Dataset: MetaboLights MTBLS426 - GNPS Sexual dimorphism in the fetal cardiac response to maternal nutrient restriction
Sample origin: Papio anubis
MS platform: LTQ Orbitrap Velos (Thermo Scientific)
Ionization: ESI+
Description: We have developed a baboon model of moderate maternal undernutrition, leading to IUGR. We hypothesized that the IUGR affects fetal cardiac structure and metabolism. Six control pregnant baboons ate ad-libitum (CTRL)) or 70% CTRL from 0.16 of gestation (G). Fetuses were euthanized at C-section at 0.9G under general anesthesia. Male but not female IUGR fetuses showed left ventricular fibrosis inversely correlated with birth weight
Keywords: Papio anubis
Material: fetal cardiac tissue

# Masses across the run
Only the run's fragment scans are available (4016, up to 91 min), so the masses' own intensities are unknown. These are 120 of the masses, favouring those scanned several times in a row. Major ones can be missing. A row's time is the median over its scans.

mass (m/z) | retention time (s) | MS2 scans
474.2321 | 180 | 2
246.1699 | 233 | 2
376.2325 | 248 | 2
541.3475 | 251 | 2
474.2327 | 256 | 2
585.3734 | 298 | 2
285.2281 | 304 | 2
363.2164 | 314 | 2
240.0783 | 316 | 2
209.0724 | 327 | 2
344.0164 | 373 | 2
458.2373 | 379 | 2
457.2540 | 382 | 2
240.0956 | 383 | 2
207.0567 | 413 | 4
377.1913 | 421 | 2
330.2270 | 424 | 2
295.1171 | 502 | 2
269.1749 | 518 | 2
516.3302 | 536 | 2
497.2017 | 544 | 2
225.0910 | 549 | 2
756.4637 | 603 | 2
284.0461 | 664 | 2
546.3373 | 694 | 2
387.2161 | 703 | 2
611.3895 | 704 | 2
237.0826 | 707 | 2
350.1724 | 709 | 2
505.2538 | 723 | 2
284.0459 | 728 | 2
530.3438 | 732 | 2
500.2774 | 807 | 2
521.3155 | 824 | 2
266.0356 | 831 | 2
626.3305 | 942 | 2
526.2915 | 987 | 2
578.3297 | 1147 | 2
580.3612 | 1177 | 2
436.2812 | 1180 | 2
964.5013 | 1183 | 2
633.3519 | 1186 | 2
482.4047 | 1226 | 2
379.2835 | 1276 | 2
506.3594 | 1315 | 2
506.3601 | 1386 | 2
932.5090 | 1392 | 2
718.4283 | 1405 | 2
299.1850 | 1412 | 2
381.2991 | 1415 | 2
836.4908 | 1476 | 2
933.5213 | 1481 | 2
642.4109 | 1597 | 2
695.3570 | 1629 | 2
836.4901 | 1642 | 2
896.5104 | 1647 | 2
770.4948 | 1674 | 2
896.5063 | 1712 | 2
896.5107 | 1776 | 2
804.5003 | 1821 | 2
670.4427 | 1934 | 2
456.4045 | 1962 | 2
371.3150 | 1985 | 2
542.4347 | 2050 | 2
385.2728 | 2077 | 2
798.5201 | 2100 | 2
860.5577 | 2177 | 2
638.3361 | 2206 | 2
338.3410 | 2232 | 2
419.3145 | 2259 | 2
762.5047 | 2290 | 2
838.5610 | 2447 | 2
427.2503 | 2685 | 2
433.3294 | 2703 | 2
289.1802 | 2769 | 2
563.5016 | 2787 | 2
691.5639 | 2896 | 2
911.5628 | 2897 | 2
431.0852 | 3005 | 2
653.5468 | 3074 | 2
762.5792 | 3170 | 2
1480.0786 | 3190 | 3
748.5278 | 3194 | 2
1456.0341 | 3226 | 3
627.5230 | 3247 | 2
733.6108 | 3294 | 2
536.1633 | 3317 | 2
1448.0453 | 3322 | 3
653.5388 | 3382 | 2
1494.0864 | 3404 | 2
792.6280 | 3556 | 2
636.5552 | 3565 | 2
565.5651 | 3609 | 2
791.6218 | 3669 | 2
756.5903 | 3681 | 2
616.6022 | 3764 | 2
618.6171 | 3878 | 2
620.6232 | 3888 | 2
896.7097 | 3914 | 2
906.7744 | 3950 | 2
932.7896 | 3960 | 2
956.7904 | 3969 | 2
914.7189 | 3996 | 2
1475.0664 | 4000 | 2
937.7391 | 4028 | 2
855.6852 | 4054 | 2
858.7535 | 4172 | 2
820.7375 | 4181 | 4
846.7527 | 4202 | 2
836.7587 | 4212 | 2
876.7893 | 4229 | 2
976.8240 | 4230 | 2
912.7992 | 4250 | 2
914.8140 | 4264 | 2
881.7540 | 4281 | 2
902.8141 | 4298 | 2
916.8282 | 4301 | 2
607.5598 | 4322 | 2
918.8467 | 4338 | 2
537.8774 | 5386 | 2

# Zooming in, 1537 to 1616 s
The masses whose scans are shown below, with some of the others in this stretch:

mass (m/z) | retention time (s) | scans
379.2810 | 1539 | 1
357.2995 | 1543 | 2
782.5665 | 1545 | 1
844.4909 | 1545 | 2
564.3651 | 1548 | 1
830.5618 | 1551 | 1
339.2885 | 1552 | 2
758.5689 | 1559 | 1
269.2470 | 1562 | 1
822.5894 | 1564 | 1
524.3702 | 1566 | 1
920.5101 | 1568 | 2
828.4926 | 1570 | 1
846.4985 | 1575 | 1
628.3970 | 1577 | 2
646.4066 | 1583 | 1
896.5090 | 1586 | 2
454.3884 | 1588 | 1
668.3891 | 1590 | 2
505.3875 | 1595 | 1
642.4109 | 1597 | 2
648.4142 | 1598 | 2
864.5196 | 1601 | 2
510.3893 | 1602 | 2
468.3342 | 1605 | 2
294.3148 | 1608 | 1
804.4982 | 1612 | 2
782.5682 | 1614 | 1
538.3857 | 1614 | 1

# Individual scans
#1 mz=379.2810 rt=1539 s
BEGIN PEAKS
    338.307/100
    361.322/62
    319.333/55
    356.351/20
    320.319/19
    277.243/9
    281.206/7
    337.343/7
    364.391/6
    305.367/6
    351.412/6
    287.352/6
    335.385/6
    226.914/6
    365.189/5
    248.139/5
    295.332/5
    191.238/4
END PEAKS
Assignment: Ion formula C21H40NaO4+; adduct and structure open. Another ion of the same compound would help confirm this. Much of the strong signal is not assigned to this ion.

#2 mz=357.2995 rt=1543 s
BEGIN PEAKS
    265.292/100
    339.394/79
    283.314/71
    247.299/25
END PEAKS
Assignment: Ion formula C21H41O4+; adduct and structure open. This scan alone may not settle the call. Much of the strong signal is not assigned to this ion.

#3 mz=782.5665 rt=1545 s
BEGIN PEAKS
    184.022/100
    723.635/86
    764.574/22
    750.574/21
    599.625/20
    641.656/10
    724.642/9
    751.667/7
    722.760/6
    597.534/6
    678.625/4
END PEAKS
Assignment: Ion formula probably C44H81NO8P+.

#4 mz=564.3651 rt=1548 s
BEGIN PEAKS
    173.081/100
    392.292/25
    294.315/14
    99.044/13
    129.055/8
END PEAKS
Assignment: Ion formula probably C28H55NO8P+.
Peak assignments:
- 99.044: C5H7O2+
- 129.055: C6H9O3+
- 173.081: C8H13O4+
- 294.315: C20H40N+
- 392.292: C20H43NO4P+

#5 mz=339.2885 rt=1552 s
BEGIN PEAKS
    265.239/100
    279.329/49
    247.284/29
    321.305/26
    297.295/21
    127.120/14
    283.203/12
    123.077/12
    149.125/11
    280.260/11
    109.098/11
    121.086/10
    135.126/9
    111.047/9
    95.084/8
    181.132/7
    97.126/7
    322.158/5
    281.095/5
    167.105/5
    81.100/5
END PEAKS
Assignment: Ion formula C21H39O3+; adduct and structure open. This scan alone may not settle the call. Much of the strong signal is not assigned to this ion.

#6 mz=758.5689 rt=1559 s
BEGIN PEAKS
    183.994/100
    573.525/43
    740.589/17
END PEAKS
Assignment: A weak lead: PC 34:2, C42H80NO8P, [M+H]+.
Peak assignments:
- 573.525: C38H69O3+

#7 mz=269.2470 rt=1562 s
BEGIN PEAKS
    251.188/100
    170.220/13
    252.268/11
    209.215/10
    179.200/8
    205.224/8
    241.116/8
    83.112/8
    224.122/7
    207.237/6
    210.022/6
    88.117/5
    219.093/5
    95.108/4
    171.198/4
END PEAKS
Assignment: Ion formula probably C17H33O2+. This scan alone may not settle the call. Much of the strong signal is not assigned to this ion.

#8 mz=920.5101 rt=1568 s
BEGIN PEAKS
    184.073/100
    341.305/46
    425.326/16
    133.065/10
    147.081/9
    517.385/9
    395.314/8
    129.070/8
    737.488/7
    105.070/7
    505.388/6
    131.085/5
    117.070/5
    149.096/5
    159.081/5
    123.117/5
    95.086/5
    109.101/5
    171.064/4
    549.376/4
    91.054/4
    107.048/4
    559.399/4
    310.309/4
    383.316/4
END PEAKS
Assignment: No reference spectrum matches. No confident formula. Fragments with one fitting formula: 131.085 C10H11+, 129.070 C10H9+, 117.070 C9H9+, 105.070 C8H9+.

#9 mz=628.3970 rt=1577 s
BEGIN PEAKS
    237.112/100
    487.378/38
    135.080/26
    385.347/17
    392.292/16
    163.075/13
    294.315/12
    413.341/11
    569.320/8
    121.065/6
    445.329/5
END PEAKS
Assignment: A weak lead: PE 28:4, C33H58NO8P, [M+H]+.
Peak assignments:
- 121.065: C8H9O+
- 135.080: C9H11O+
- 163.075: C10H11O2+
- 237.112: C13H17O4+
- 294.315: C20H40N+
- 385.347: C27H45O+
- 392.292: C20H43NO4P+
- 413.341: C28H45O2+
- 445.329: C28H45O4+
- 487.378: C31H51O4+
- 569.320: C30H50O8P+

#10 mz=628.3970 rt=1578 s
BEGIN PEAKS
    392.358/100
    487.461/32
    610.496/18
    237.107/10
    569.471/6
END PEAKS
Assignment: Ion formula probably C33H59NO8P+. Another ion of the same compound would help confirm this.

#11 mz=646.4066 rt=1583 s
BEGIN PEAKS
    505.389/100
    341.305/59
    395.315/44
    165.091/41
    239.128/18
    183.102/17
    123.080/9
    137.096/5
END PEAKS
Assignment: Ion formula probably C33H61NO9P+.
Peak assignments:
- 123.080: C8H11O+
- 137.096: C9H13O+
- 165.091: C10H13O2+
- 183.102: C10H15O3+
- 239.128: C13H19O4+
- 341.305: C21H41O3+
- 395.315: C24H43O4+
- 505.389: C31H53O5+

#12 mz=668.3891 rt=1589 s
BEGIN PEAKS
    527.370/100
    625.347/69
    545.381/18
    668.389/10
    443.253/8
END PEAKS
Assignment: A weak lead: PE 28:3;O, C33H60NO9P, [M+Na]+. Another ion of the same compound would help confirm this.
Peak assignments:
- 527.370: C31H52NaO5+
- 625.347: C31H55NaO9P+
- 668.389: precursor

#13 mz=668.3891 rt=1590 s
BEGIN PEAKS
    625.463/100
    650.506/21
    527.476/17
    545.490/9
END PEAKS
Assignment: Ion formula probably C33H60NNaO9P+. Another ion of the same compound would help confirm this. Much of the strong signal is not assigned to this ion.

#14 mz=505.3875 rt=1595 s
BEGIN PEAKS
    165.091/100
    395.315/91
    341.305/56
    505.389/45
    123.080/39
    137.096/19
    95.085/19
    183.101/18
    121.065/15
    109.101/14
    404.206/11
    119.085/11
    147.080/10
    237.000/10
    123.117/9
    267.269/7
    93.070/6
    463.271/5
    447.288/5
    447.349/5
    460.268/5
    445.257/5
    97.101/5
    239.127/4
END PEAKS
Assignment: Ion formula probably C31H53O5+.
Peak assignments:
- 93.070: C7H9+
- 95.085: C7H11+
- 97.101: C7H13+
- 109.101: C8H13+
- 119.085: C9H11+
- 121.065: C8H9O+
- 123.080: C8H11O+
- 123.117: C9H15+
- 137.096: C9H13O+
- 147.080: C10H11O+
- 165.091: C10H13O2+
- 183.101: C10H15O3+
- 239.127: C13H19O4+
- 267.269: C18H35O+
- 341.305: C21H41O3+
- 395.315: C24H43O4+
- 447.349: C28H47O4+
- 505.389: precursor

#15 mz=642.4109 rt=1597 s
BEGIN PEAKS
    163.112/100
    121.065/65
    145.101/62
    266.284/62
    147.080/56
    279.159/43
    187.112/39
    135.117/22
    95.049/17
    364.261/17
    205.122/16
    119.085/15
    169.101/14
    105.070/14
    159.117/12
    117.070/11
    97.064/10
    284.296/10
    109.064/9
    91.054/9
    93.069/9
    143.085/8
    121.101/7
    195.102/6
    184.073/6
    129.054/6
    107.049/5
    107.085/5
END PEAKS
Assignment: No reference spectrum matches. No confident formula. Fragments with one fitting formula: 169.101 C13H13+, 159.117 C12H15+, 145.101 C11H13+, 143.085 C11H11+, 135.117 C10H15+, 121.101 C9H13+, 119.085 C9H11+, 117.070 C9H9+, 107.085 C8H11+, 105.070 C8H9+, 93.069 C7H9+, 91.054 C7H7+.

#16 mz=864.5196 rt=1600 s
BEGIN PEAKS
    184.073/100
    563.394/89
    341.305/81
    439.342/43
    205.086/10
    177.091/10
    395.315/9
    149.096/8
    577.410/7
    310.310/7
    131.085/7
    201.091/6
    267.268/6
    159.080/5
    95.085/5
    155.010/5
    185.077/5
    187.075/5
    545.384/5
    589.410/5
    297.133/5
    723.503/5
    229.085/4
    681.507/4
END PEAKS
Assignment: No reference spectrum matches. No confident formula. Fragments with one fitting formula: 131.085 C10H11+, 95.085 C7H11+.

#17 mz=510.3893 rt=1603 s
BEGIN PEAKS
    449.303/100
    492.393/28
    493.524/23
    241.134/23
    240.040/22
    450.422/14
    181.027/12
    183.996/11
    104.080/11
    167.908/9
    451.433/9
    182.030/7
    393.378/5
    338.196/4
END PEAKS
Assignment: Ion formula C26H57NO6P+; adduct and structure open. This scan alone may not settle the call.

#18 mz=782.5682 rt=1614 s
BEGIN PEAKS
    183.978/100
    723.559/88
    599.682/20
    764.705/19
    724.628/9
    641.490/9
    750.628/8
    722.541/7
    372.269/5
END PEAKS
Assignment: Likely the lipid PC 36:4 (C44H80NO8P, [M+H]+).
Peak assignments:
- 372.269: C27H34N+
- 641.490: C37H70O6P+

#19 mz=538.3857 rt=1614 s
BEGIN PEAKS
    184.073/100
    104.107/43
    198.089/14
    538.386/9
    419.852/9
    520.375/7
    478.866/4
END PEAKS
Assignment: lysophosphatidylcholine; LPC 19:0; C27H56NO7P; [M+H]+.
Peak assignments:
- 104.107: C5H14NO+
- 184.073: C5H15NO4P+
- 198.089: C6H17NO4P+
- 520.375: C27H55NO6P+
- 538.386: precursor

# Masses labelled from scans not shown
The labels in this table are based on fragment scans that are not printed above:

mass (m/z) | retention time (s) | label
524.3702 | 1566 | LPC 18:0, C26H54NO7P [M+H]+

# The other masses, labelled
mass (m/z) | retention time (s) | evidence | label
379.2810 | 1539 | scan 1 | probably C21H40NaO4+ (the spectrum may be mixed)
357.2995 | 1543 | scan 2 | probably C21H41O4+ (the spectrum may be mixed)
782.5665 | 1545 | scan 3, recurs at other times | tentatively C44H81NO8P+ (perhaps background, or a peak's tail)
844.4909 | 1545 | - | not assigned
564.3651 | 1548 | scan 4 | tentatively C28H55NO8P+
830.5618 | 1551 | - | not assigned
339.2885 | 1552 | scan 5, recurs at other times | probably C21H39O3+ (the spectrum may be mixed) (perhaps background, or a peak's tail)
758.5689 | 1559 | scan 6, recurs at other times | tentatively PC 34:2, C42H80NO8P [M+H]+ (perhaps background, or a peak's tail)
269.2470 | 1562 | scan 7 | tentatively C17H33O2+ (the spectrum may be mixed)
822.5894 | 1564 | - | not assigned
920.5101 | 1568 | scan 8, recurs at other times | not assigned (perhaps background, or a peak's tail)
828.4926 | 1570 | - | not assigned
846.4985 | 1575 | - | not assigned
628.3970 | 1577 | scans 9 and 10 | tentatively PE 28:4, C33H58NO8P [M+H]+
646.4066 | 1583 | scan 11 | tentatively C33H61NO9P+
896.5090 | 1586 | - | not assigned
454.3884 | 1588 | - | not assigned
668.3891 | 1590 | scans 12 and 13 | tentatively PE 28:3;O, C33H60NO9P [M+Na]+
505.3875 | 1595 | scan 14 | tentatively C31H53O5+
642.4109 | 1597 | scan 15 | not assigned
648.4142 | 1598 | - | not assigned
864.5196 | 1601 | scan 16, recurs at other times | not assigned (perhaps background, or a peak's tail)
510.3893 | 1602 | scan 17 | probably C26H57NO6P+
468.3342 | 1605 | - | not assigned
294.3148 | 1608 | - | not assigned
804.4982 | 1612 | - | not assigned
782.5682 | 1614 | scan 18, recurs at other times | likely PC 36:4, C44H80NO8P [M+H]+ (perhaps background, or a peak's tail)
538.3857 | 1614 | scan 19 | LPC 19:0, C27H56NO7P [M+H]+